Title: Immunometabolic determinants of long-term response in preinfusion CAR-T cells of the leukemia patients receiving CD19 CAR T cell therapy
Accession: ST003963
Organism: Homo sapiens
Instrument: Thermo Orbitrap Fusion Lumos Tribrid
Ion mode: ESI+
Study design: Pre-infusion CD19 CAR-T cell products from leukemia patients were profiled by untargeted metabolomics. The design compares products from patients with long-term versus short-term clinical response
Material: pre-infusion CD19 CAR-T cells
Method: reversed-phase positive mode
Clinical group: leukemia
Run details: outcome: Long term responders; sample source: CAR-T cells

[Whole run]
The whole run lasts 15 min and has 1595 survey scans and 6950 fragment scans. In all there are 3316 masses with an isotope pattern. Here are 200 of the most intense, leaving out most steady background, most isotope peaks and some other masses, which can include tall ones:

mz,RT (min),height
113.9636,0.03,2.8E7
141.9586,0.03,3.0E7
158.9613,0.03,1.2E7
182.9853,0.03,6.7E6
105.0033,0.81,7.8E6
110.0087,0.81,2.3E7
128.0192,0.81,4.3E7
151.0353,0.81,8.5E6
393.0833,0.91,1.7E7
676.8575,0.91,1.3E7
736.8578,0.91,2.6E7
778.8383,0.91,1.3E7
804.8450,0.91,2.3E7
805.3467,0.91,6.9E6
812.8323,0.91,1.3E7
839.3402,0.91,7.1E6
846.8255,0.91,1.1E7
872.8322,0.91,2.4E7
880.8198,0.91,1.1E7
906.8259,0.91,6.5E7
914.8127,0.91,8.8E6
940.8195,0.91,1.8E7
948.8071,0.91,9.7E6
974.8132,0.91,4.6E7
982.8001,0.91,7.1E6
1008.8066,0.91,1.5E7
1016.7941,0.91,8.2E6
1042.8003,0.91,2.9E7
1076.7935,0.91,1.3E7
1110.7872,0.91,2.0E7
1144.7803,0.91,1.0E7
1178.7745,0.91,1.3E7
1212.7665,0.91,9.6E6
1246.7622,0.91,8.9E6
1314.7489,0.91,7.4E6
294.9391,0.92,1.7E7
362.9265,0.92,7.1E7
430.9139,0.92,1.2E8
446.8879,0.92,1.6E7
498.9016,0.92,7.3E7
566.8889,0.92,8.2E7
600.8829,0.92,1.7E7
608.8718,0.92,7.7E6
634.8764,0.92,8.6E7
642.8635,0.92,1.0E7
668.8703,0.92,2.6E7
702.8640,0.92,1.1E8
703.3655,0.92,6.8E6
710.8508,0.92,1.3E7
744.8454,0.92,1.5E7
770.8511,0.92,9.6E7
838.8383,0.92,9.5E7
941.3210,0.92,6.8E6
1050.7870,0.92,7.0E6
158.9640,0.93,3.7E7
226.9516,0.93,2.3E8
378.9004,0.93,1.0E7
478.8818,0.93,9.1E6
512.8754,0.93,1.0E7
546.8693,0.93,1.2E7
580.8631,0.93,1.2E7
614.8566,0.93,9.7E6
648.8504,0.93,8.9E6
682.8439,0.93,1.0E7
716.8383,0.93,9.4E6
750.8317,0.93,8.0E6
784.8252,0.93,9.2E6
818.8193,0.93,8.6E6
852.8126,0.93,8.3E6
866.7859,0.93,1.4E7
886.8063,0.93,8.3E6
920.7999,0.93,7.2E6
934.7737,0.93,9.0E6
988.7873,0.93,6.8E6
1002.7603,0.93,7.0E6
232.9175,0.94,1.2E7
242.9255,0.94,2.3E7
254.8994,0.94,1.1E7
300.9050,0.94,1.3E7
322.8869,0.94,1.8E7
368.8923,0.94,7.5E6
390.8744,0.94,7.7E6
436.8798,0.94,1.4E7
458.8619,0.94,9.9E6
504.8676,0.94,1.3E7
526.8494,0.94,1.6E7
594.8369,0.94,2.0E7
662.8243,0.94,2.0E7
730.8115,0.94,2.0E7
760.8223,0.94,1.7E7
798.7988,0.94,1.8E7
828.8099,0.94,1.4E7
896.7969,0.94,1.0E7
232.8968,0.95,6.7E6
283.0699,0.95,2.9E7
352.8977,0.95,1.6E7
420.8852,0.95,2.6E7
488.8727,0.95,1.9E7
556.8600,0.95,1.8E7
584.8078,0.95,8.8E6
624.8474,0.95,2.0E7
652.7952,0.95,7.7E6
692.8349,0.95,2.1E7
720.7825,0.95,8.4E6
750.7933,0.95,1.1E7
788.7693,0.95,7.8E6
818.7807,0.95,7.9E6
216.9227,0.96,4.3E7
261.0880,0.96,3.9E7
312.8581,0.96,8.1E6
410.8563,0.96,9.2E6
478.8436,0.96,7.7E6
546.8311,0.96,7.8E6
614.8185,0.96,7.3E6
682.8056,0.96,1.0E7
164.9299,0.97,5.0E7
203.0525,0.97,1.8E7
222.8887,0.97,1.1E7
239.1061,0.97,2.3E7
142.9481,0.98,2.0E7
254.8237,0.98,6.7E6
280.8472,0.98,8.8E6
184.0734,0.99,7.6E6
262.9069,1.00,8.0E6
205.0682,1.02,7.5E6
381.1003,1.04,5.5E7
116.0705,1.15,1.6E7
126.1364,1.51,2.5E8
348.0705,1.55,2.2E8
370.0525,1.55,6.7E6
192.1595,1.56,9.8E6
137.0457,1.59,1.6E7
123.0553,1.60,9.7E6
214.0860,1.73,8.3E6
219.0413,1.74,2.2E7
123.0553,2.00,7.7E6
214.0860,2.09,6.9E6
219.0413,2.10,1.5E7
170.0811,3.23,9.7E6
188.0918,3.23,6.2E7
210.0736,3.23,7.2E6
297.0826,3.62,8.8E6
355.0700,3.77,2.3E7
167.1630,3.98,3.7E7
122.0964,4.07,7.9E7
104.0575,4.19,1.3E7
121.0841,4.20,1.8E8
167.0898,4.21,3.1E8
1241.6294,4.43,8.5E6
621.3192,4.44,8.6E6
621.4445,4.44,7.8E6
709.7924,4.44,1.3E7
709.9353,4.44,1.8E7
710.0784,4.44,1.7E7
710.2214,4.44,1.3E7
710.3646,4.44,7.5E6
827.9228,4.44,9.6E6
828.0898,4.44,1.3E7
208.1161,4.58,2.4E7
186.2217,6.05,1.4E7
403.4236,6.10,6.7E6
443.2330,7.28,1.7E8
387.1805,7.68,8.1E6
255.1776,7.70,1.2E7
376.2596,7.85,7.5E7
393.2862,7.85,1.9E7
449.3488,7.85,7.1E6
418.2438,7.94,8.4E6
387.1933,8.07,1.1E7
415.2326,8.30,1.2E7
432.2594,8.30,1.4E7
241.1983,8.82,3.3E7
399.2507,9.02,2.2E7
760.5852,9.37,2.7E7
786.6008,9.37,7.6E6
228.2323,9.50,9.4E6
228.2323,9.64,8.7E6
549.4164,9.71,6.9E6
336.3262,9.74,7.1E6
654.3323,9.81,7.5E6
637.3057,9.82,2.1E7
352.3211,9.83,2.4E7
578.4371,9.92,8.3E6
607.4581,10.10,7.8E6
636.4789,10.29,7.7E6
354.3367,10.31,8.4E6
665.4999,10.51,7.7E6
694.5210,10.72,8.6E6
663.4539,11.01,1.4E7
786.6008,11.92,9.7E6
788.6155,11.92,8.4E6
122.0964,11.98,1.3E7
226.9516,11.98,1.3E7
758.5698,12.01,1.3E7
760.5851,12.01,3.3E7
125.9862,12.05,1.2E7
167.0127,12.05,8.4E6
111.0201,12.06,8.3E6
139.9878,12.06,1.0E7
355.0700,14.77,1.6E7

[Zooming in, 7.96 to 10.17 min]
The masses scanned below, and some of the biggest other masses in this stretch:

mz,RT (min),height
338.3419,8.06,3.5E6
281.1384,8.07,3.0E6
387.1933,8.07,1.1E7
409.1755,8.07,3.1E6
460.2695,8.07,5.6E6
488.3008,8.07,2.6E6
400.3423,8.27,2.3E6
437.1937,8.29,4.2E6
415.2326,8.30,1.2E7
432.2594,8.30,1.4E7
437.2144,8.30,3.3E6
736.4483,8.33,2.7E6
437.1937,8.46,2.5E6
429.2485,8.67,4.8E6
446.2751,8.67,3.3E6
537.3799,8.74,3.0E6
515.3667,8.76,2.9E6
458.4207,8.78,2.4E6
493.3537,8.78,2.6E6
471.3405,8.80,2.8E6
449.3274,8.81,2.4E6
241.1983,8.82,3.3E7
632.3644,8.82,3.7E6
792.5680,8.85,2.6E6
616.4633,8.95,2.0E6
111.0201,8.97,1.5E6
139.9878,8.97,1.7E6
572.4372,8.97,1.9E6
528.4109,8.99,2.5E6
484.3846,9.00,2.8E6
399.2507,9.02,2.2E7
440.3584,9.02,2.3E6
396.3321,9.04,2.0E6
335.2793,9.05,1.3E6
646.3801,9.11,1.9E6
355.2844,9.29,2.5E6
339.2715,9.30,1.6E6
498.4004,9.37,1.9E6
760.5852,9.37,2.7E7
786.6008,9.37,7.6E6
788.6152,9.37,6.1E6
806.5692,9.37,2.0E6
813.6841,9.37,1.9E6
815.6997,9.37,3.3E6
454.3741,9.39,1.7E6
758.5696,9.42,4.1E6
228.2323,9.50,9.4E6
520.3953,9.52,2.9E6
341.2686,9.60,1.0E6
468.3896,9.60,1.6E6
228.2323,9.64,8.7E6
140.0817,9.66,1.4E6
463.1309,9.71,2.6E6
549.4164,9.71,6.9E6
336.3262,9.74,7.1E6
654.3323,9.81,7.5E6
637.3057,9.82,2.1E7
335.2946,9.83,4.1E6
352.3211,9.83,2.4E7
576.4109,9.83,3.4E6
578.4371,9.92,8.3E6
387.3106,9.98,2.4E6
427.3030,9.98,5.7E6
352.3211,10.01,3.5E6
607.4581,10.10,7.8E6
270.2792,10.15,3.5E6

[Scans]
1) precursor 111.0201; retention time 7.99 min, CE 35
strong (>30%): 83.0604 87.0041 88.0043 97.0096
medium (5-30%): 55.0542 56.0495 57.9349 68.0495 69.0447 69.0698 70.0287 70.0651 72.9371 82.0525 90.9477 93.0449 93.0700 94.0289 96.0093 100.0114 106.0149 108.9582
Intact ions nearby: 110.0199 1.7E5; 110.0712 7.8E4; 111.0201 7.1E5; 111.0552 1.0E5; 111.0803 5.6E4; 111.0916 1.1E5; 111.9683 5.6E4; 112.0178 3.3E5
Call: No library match. Formula: undetermined.

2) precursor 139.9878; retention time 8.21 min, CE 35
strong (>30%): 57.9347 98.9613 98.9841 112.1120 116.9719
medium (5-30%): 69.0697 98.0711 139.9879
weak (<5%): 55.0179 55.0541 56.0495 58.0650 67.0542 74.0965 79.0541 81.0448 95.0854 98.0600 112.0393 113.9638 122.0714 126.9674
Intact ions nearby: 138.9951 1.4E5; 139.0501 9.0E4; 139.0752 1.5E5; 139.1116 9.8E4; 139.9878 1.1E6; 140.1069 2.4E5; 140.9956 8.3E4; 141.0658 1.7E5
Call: Reads as inorganic or metal-containing ion. This scan alone may not settle the call.

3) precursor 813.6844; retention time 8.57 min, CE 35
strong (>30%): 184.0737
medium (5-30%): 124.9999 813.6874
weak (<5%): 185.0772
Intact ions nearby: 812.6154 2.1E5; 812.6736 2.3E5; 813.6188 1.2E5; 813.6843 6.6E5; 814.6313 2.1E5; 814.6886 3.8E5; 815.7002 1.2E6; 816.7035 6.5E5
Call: Ion C47H94N2O6P+, likely [M+H]+ of C47H93N2O6P; structure open. Class: Sphingolipids.
Annotated peaks: 124.9999 C2H6O4P+ | 184.0737 C5H15NO4P+ | 813.6874 C47H94N2O6P+ precursor

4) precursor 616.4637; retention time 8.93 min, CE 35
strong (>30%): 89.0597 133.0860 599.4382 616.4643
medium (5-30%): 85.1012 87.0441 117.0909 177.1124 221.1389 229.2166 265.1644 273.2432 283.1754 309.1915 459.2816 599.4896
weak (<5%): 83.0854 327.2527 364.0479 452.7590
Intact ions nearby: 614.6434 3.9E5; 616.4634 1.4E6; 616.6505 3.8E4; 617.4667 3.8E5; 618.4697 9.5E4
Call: [M+NH4]+ of C30H62O11; a weak lead is CCCCCCCCCCOCCOCCOCCOCCOCCOCCOCCOCCOCCOCCO or something close to it.
Annotated peaks: 83.0854 C6H11+ | 85.1012 C6H13+ | 87.0441 C4H7O2+ | 89.0597 C4H9O2+ | 117.0909 C6H13O2+ | 133.0860 C6H13O3+ | 177.1124 C8H17O4+ | 221.1389 C10H21O5+ | 229.2166 C14H29O2+ | 265.1644 C12H25O6+ | 273.2432 C16H33O3+ | 283.1754 C12H27O7+ | 309.1915 C14H29O7+ | 327.2527 C19H35O4+ | 599.4382 C30H63O11+ (NH3 lost) | 616.4643 C30H66NO11+ precursor

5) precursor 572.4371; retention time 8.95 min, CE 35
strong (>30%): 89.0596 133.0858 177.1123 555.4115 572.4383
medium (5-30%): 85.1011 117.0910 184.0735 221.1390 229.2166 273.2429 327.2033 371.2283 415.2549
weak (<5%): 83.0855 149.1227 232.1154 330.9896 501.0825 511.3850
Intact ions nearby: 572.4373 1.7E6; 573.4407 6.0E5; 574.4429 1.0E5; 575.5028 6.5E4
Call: [M+NH4]+ of C28H58O10; a weak lead is CCCCCCCCCCOCCOCCOCCOCCOCCOCCOCCOCCOCCO or something close to it. Class: Organooxygen compounds.
Annotated peaks: 83.0855 C6H11+ | 85.1011 C6H13+ | 89.0596 C4H9O2+ | 117.0910 C6H13O2+ | 133.0858 C6H13O3+ | 177.1123 C8H17O4+ | 221.1390 C10H21O5+ | 229.2166 C14H29O2+ | 273.2429 C16H33O3+ | 371.2283 C16H35O9+ | 415.2549 C18H39O10+ | 511.3850 C26H55O9+ (C2H7NO lost) | 555.4115 C28H59O10+ (NH3 lost) | 572.4383 C28H62NO10+ precursor

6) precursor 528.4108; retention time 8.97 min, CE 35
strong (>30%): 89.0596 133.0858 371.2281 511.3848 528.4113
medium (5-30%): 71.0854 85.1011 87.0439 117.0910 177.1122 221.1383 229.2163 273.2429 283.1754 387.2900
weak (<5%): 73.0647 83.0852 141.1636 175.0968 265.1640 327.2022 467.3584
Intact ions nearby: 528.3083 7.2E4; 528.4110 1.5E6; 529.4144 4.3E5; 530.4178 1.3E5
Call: [M+NH4]+ of C26H54O9; a weak lead is CCCCCCCCCCOCCOCCOCCOCCOCCOCCOCCOCCO or something close to it. Class: Organooxygen compounds.
Chance of each structure for C26H54O9 [M+NH4]+: CCCCCCCCCCOCCOCCOCCOCCOCCOCCOCCOCCO 0.43 | CC(C)CCCCCCCOCCOCCOCCOCCOCCOCCOCCOCCO 0.04 | other 0.53
Annotated peaks: 71.0854 C5H11+ | 85.1011 C6H13+ | 87.0439 C4H7O2+ | 89.0596 C4H9O2+ | 117.0910 C6H13O2+ | 133.0858 C6H13O3+ | 177.1122 C8H17O4+ | 221.1383 C10H21O5+ | 229.2163 C14H29O2+ | 273.2429 C16H33O3+ | 283.1754 C12H27O7+ | 371.2281 C16H35O9+ | 511.3848 C26H55O9+ (NH3 lost) | 528.4113 C26H58NO9+ precursor

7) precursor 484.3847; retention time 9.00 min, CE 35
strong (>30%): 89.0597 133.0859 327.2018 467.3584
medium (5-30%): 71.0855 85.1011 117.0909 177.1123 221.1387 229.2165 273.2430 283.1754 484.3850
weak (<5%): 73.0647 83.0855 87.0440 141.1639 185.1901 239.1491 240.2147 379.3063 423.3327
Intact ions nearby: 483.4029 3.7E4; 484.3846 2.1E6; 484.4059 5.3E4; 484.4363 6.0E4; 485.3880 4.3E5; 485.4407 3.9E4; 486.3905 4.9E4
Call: [M+NH4]+ of C24H50O8; a weak lead is CCCCCCCCCCOCCOCCOCCOCCOCCOCCOCCO or something close to it.
Chance of each structure for C24H50O8 [M+NH4]+: CCCCCCCCCCOCCOCCOCCOCCOCCOCCOCCO 0.38 | other 0.62
Annotated peaks: 71.0855 C5H11+ | 85.1011 C6H13+ | 87.0440 C4H7O2+ | 89.0597 C4H9O2+ | 117.0909 C6H13O2+ | 133.0859 C6H13O3+ | 177.1123 C8H17O4+ | 221.1387 C10H21O5+ | 229.2165 C14H29O2+ | 283.1754 C12H27O7+ | 327.2018 C14H31O8+ | 467.3584 C24H51O8+ (NH3 lost) | 484.3850 C24H54NO8+ precursor

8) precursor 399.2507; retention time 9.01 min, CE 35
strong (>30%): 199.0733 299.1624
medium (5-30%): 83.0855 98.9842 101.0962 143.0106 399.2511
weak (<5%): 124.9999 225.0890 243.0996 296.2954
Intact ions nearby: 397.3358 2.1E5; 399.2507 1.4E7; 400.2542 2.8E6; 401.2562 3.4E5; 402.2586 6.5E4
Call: Level 2: Tri(butoxyethyl)phosphate | C18H39O7P | [M+H]+ | CCCCOCCOP(=O)(OCCOCCCC)OCCOCCCC.
Annotated peaks: 83.0855 C6H11+ | 98.9842 H4O4P+ | 101.0962 C6H13O+ from *CCOCCCC | 124.9999 C2H6O4P+ | 143.0106 C2H8O5P+ | 199.0733 C6H16O5P+ | 225.0890 C8H18O5P+ | 243.0996 C8H20O6P+ | 299.1624 C12H28O6P+ from *OP(=O)(OCCOCCCC)OCCOCCCC | 399.2511 C18H40O7P+ precursor

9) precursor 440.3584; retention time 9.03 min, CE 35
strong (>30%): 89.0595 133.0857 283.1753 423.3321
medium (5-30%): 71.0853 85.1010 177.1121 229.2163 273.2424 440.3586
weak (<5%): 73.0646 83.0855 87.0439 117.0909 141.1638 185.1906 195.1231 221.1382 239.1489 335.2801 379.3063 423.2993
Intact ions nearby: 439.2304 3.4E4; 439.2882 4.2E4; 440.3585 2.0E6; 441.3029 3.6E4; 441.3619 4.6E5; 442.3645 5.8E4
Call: [M+NH4]+ of C22H46O7; a weak lead is CCCCCCCCCCOCCOCCOCCOCCOCCOCCO or something close to it.
Chance of each structure for C22H46O7 [M+NH4]+: CCCCCCCCCCOCCOCCOCCOCCOCCOCCO 0.27 | CC(C)CCCCCCCOCCOCCOCCOCCOCCOCCO 0.06 | other 0.67
Annotated peaks: 71.0853 C5H11+ | 85.1010 C6H13+ | 89.0595 C4H9O2+ | 133.0857 C6H13O3+ | 177.1121 C8H17O4+ | 229.2163 C14H29O2+ | 283.1753 C12H27O7+ | 423.3321 C22H47O7+ (NH3 lost) | 440.3586 C22H50NO7+ precursor

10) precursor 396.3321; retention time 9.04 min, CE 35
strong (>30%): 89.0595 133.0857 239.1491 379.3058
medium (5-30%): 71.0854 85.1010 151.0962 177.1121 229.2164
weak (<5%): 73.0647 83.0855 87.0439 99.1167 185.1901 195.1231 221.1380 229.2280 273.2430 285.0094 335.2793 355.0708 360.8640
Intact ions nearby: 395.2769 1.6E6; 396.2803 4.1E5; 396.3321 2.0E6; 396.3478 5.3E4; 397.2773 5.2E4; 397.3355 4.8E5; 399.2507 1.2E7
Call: [M+NH4]+ of C20H42O6; a weak lead is 2-[2-[2-[2-(2-decoxyethoxy)ethoxy]ethoxy]ethoxy]ethanol, CCCCCCCCCCOCCOCCOCCOCCOCCO or something close to it.
Chance of each structure for C20H42O6 [M+NH4]+: 2-[2-[2-[2-(2-decoxyethoxy)ethoxy]ethoxy]ethoxy]ethanol, CCCCCCCCCCOCCOCCOCCOCCOCCO 0.32 | CCCCC(C)CCCCOCCOCCOCCOCCOCCO 0.06 | CCCCCCC(C)CCOCCOCCOCCOCCOCCO 0.05 | CC(C)CCCCCCCOCCOCCOCCOCCOCCO 0.04 | CCCCCC(C)CCCOCCOCCOCCOCCOCCO 0.04 | other 0.49
Annotated peaks: 71.0854 C5H11+ | 85.1010 C6H13+ | 89.0595 C4H9O2+ | 133.0857 C6H13O3+ | 151.0962 C6H15O4+ | 177.1121 C8H17O4+ | 239.1491 C10H23O6+ | 379.3058 C20H43O6+ (NH3 lost)

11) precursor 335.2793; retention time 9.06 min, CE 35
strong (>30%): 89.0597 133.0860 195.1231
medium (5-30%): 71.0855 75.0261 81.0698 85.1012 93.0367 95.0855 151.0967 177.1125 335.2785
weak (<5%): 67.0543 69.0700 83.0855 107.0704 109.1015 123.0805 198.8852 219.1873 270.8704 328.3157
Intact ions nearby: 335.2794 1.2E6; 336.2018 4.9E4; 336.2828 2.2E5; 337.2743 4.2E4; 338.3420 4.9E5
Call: [M+H]+ of C18H38O5; a weak lead is 2-[2-[2-(2-decoxyethoxy)ethoxy]ethoxy]ethanol, CCCCCCCCCCOCCOCCOCCOCCO or something close to it. Class: Organooxygen compounds.
Annotated peaks: 71.0855 C5H11+ | 81.0698 C6H9+ | 85.1012 C6H13+ | 95.0855 C7H11+ | 107.0704 C4H11O3+ | 109.1015 C8H13+ | 151.0967 C6H15O4+ | 195.1231 C8H19O5+ | 335.2785 C18H39O5+ precursor

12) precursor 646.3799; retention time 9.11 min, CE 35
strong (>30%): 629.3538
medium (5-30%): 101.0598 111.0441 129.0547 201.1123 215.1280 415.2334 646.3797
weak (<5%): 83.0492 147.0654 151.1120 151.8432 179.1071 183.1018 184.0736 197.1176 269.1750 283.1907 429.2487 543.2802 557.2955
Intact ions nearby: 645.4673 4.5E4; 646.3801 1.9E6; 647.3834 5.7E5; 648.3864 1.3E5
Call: C32H56NO12+ fits the precursor's mass; [M+NH4]+ of C32H52O12. Structure not assigned.
Annotated peaks: 101.0598 C5H9O2+ | 111.0441 C6H7O2+ | 129.0547 C6H9O3+ | 147.0654 C6H11O4+ | 179.1071 C11H15O2+ | 197.1176 C11H17O3+ | 201.1123 C10H17O4+ | 215.1280 C11H19O4+ | 415.2334 C21H35O8+ | 629.3538 C32H53O12+ (NH3 lost) | 646.3797 C32H56NO12+ precursor

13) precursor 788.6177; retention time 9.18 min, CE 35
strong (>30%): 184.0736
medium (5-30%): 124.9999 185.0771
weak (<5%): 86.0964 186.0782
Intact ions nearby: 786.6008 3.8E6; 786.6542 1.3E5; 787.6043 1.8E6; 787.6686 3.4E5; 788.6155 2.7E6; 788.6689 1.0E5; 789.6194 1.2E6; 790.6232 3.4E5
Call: Level 3: PC 36:1 | C44H86NO8P | [M+H]+. Only the total of carbons and double bonds is known.
Annotated peaks: 86.0964 C5H12N+ | 124.9999 C2H6O4P+ | 184.0736 C5H15NO4P+

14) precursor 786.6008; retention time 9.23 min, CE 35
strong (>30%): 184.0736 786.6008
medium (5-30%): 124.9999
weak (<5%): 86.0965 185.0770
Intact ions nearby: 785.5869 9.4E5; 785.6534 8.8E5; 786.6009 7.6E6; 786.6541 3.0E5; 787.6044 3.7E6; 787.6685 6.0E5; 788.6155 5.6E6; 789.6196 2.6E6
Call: Ion formula C44H85NO8P+; adduct and structure open. Class: Glycerophospholipids.
Annotated peaks: 124.9999 C2H6O4P+ | 184.0736 C5H15NO4P+ | 786.6008 C44H85NO8P+ precursor

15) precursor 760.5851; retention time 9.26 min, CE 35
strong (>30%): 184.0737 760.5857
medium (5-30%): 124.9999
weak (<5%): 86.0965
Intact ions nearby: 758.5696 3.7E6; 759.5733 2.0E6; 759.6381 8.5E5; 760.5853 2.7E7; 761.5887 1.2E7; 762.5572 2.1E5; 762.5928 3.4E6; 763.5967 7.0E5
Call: Ion C42H83NO8P+, likely [M+H]+ of C42H82NO8P; structure open. Class: Glycerophospholipids.
Annotated peaks: 86.0965 C5H12N+ | 124.9999 C2H6O4P+ | 184.0737 C5H15NO4P+ | 760.5857 C42H83NO8P+ precursor

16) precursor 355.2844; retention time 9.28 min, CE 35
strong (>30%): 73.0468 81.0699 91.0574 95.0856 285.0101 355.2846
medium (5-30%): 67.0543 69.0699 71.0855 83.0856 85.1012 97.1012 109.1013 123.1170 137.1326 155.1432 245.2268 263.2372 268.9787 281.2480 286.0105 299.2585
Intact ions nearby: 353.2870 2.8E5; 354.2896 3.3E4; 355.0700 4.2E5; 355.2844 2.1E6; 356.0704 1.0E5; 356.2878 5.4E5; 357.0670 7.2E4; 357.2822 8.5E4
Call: Ion C21H39O4+, likely [M+H]+ of C21H38O4; structure open.
Annotated peaks: 67.0543 C5H7+ | 69.0699 C5H9+ | 71.0855 C5H11+ | 81.0699 C6H9+ | 83.0856 C6H11+ | 85.1012 C6H13+ | 95.0856 C7H11+ | 97.1012 C7H13+ | 109.1013 C8H13+ | 123.1170 C9H15+ | 137.1326 C10H17+ | 155.1432 C10H19O+ | 245.2268 C18H29+ | 263.2372 C18H31O+ (C3H8O3 lost) | 281.2480 C18H33O2+ (C3H6O2 lost) | 299.2585 C18H35O3+ (C3H4O lost) | 355.2846 C21H39O4+ precursor

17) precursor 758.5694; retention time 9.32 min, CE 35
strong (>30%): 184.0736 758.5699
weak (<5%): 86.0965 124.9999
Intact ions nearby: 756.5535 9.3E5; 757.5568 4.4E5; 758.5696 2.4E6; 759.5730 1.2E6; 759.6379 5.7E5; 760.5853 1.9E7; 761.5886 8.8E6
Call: [M+H]+ of PC 34:2, C42H80NO8P.
Annotated peaks: 86.0965 C5H12N+ | 124.9999 C2H6O4P+ | 184.0736 C5H15NO4P+ | 758.5699 C42H81NO8P+ precursor

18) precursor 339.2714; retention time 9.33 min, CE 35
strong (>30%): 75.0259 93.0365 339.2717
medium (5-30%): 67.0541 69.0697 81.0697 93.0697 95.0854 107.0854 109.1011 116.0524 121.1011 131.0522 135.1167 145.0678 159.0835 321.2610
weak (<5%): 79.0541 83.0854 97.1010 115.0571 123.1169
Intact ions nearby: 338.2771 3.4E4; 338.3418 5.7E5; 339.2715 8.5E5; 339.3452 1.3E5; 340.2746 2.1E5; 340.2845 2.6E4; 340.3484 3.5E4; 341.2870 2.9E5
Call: Formula only (level 4): ion C21H39OS+; adduct uncertain.
Annotated peaks: 67.0541 C5H7+ | 69.0697 C5H9+ | 75.0259 C3H7S+ | 79.0541 C6H7+ | 81.0697 C6H9+ | 83.0854 C6H11+ | 93.0365 C3H9OS+ | 93.0697 C7H9+ | 95.0854 C7H11+ | 97.1010 C7H13+ | 107.0854 C8H11+ | 109.1011 C8H13+ | 115.0571 C6H11S+ | 121.1011 C9H13+ | 123.1169 C9H15+ | 131.0522 C6H11OS+ | 135.1167 C10H15+ | 145.0678 C7H13OS+ | 159.0835 C8H15OS+ | 321.2610 C21H37S+ (H2O lost) | 339.2717 C21H39OS+ precursor

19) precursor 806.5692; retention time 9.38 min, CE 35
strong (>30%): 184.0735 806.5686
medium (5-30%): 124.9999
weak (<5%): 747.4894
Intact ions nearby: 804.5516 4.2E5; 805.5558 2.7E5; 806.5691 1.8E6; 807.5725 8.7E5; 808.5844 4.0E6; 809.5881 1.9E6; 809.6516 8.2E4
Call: Ion C46H81NO8P+, likely [M+H]+ of C46H80NO8P; structure open. Class: Glycerophospholipids.
Annotated peaks: 124.9999 C2H6O4P+ | 184.0735 C5H15NO4P+ | 806.5686 C46H81NO8P+ precursor

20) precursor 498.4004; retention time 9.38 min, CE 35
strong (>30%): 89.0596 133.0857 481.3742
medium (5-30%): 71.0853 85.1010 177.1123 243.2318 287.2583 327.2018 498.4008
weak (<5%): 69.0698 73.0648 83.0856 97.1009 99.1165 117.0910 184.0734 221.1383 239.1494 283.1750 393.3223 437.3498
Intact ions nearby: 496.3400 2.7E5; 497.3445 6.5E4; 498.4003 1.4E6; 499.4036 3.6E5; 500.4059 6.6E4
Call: [M+NH4]+ of C25H52O8; a weak lead is CCCCCCCCCCCOCCOCCOCCOCCOCCOCCOCCO or something close to it.
Annotated peaks: 71.0853 C5H11+ | 85.1010 C6H13+ | 89.0596 C4H9O2+ | 99.1165 C7H15+ | 117.0910 C6H13O2+ | 133.0857 C6H13O3+ | 177.1123 C8H17O4+ | 221.1383 C10H21O5+ | 243.2318 C15H31O2+ | 327.2018 C14H31O8+ | 481.3742 C25H53O8+ (NH3 lost) | 498.4008 C25H56NO8+ precursor

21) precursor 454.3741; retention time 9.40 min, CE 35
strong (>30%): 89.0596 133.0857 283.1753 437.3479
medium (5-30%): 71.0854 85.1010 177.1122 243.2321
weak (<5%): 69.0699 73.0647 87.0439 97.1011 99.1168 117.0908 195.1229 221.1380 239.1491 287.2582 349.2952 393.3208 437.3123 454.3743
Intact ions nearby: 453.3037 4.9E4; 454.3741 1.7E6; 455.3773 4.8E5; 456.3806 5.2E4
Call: [M+NH4]+ of C23H48O7; a weak lead is CCCCCCCCCCCOCCOCCOCCOCCOCCOCCO or something close to it.
Annotated peaks: 71.0854 C5H11+ | 85.1010 C6H13+ | 87.0439 C4H7O2+ | 89.0596 C4H9O2+ | 117.0908 C6H13O2+ | 133.0857 C6H13O3+ | 177.1122 C8H17O4+ | 243.2321 C15H31O2+ | 283.1753 C12H27O7+ | 437.3479 C23H49O7+ (NH3 lost) | 454.3743 C23H52NO7+ precursor

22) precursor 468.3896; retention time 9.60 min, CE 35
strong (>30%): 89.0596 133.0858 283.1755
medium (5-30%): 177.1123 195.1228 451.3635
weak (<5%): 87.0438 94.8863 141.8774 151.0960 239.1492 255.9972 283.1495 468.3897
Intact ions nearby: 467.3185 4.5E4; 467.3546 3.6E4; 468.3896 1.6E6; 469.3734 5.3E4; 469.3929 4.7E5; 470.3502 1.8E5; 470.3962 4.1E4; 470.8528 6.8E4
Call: Ion C24H54NO7+, likely [M+NH4]+ of C24H50O7; structure open.
Chance of each structure for C24H50O7 [M+NH4]+: Hexaethylene glycol monododecyl ether, CCCCCCCCCCCCOCCOCCOCCOCCOCCOCCO 0.38 | CCCCCCCCCCC(C)OCCOCCOCCOCCOCCOCCO (in silico) 0.05 | other 0.57
Annotated peaks: 195.1228 C8H19O5+ | 283.1755 C12H27O7+ | 451.3635 C24H51O7+ (NH3 lost) | 468.3897 C24H54NO7+ precursor

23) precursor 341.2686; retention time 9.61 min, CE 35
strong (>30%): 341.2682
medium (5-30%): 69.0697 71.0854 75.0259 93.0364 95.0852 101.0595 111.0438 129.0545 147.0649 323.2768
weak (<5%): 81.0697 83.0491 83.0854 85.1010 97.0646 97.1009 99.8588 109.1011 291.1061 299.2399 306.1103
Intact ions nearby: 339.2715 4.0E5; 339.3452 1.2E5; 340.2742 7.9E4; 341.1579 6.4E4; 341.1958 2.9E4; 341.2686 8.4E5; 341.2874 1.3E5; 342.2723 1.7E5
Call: Ion formula probably C20H37O4+.
Annotated peaks: 69.0697 C5H9+ | 71.0854 C5H11+ | 81.0697 C6H9+ | 83.0491 C5H7O+ | 83.0854 C6H11+ | 85.1010 C6H13+ | 95.0852 C7H11+ | 97.0646 C6H9O+ | 97.1009 C7H13+ | 101.0595 C5H9O2+ | 109.1011 C8H13+ | 111.0438 C6H7O2+ | 129.0545 C6H9O3+ | 147.0649 C6H11O4+ | 341.2682 C20H37O4+ precursor

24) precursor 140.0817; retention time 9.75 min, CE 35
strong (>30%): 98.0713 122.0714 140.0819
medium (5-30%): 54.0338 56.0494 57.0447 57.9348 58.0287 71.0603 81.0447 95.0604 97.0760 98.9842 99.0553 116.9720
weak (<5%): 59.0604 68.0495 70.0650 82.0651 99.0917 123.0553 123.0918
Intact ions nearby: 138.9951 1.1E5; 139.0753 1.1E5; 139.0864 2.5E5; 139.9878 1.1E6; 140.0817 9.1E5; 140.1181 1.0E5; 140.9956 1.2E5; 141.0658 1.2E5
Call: Ion C6H10N3O+, likely [M+H]+ of C6H9N3O; structure open. The spectrum may be mixed.
Annotated peaks: 54.0338 C3H4N+ (C3H6N2O lost) | 56.0494 C3H6N+ (C3H4N2O lost) | 57.0447 C2H5N2+ (C4H5NO lost) | 58.0287 C2H4NO+ (C4H6N2 lost) | 68.0495 C4H6N+ (C2H4N2O lost) | 71.0603 C3H7N2+ (C3H3NO lost) | 81.0447 C4H5N2+ (C2H5NO lost) | 95.0604 C5H7N2+ (CH3NO lost) | 97.0760 C5H9N2+ (HNCO lost) | 98.0713 C4H8N3+ (C2H2O lost) | 99.0553 C4H7N2O+ (C2H3N lost) | 122.0714 C6H8N3+ (H2O lost) | 140.0819 C6H10N3O+ precursor

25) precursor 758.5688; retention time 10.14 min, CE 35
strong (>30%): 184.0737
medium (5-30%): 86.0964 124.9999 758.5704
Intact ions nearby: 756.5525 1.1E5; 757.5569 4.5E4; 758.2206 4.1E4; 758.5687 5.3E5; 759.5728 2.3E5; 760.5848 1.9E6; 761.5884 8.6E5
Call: [M+H]+ of PC 34:2, C42H80NO8P.
Annotated peaks: 86.0964 C5H12N+ | 124.9999 C2H6O4P+ | 184.0737 C5H15NO4P+ | 758.5704 C42H81NO8P+ precursor

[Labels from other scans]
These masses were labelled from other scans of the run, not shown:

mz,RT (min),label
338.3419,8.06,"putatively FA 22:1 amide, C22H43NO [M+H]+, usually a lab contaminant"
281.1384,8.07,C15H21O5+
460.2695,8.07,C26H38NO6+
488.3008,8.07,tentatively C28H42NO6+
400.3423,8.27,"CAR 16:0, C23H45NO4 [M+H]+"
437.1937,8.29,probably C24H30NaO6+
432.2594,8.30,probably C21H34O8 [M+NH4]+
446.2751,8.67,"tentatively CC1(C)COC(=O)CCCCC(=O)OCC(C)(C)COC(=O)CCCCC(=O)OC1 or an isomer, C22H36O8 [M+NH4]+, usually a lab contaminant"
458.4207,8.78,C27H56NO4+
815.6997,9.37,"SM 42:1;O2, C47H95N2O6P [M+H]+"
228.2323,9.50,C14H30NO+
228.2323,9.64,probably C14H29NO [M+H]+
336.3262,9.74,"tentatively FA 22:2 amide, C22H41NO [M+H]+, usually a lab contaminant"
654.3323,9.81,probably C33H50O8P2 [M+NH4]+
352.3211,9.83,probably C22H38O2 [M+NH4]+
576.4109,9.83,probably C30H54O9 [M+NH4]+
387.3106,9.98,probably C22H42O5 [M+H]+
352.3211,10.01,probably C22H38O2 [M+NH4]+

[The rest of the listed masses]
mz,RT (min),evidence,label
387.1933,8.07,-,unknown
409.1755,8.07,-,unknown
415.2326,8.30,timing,probably [M+H]+ of the molecule that gives 432.2594 (C21H34O8)
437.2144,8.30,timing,probably [M+Na]+ of the molecule that gives 432.2594 (C21H34O8)
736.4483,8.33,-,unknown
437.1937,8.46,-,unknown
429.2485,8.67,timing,"probably [M+H]+ of the molecule that gives 446.2751 (C22H36O8), usually a lab contaminant"
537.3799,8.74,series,"likely a PEG-type polymer or detergent, one of a series 44.026 Da apart in neutral mass"
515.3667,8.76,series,"likely a PEG-type polymer or detergent, one of a series 44.026 Da apart in neutral mass"
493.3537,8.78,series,"likely a PEG-type polymer or detergent, one of a series 44.026 Da apart in neutral mass"
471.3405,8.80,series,"likely a PEG-type polymer or detergent, one of a series 44.026 Da apart in neutral mass"
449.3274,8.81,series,"likely a PEG-type polymer or detergent, one of a series 44.026 Da apart in neutral mass"
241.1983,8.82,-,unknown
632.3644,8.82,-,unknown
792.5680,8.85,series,"likely a PEG-type polymer or detergent, one of a series 44.026 Da apart in neutral mass"
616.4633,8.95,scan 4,"tentatively CCCCCCCCCCOCCOCCOCCOCCOCCOCCOCCOCCOCCOCCO or an isomer, C30H62O11 [M+NH4]+, usually a lab contaminant"
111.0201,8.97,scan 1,unknown
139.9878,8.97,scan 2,probably an inorganic or metal-containing ion
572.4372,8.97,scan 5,"tentatively CCCCCCCCCCOCCOCCOCCOCCOCCOCCOCCOCCOCCO or an isomer, C28H58O10 [M+NH4]+, usually a lab contaminant"
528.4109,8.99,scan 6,"tentatively CCCCCCCCCCOCCOCCOCCOCCOCCOCCOCCOCCO or an isomer, C26H54O9 [M+NH4]+, usually a lab contaminant"
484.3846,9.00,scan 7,"tentatively CCCCCCCCCCOCCOCCOCCOCCOCCOCCOCCO or an isomer, C24H50O8 [M+NH4]+, usually a lab contaminant"
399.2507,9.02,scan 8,"putatively Tri(butoxyethyl)phosphate, C18H39O7P [M+H]+, usually a lab contaminant"
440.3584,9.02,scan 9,"tentatively CCCCCCCCCCOCCOCCOCCOCCOCCOCCO or an isomer, C22H46O7 [M+NH4]+, usually a lab contaminant"
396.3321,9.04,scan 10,"tentatively 2-[2-[2-[2-(2-decoxyethoxy)ethoxy]ethoxy]ethoxy]ethanol or an isomer, C20H42O6 [M+NH4]+, usually a lab contaminant"
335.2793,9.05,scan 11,"tentatively 2-[2-[2-(2-decoxyethoxy)ethoxy]ethoxy]ethanol or an isomer, C18H38O5 [M+H]+, usually a lab contaminant"
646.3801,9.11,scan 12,probably C32H52O12 [M+NH4]+
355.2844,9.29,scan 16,probably C21H38O4 [M+H]+
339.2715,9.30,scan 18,C21H39OS+
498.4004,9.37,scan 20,"tentatively CCCCCCCCCCCOCCOCCOCCOCCOCCOCCOCCO or an isomer, C25H52O8 [M+NH4]+, usually a lab contaminant"
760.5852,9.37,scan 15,probably C42H82NO8P [M+H]+
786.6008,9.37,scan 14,C44H85NO8P+
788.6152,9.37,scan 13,"PC 36:1, C44H86NO8P [M+H]+"
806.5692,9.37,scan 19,probably C46H80NO8P [M+H]+
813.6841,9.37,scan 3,probably C47H93N2O6P [M+H]+
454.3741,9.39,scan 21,"tentatively CCCCCCCCCCCOCCOCCOCCOCCOCCOCCO or an isomer, C23H48O7 [M+NH4]+, usually a lab contaminant"
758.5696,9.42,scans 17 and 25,"PC 34:2, C42H80NO8P [M+H]+"
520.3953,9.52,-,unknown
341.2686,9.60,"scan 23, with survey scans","probably an isotope peak of 339.2715, and not the ion that its scan alone suggests"
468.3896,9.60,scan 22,probably C24H50O7 [M+NH4]+
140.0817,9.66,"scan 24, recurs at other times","probably C6H9N3O [M+H]+ (the spectrum may be mixed) (perhaps background, or a peak's tail)"
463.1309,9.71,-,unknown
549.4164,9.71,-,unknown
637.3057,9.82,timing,probably [M+H]+ of the molecule that gives 654.3323 (C33H50O8P2)
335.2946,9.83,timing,probably [M+H]+ of the molecule that gives 352.3211 (C22H38O2)
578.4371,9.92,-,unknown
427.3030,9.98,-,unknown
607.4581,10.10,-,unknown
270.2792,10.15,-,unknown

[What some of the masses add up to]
- At 8.30 min, 3 masses probably come from one molecule, C21H34O8: 432.2594 [M+NH4]+, 415.2326 [M+H]+ and 437.2144 [M+Na]+.
- At 8.67 min, 2 masses probably come from one molecule, tentatively CC1(C)COC(=O)CCCCC(=O)OCC(C)(C)COC(=O)CCCCC(=O)OC1 or an isomer (C22H36O8), usually a lab contaminant: 446.2751 [M+NH4]+ and 429.2485 [M+H]+.
- At 9.81 min, 2 masses probably come from one molecule, C33H50O8P2: 654.3323 [M+NH4]+ and 637.3057 [M+H]+.
- At 9.83 min, 2 masses probably come from one molecule, C22H38O2: 352.3211 [M+NH4]+ and 335.2946 [M+H]+.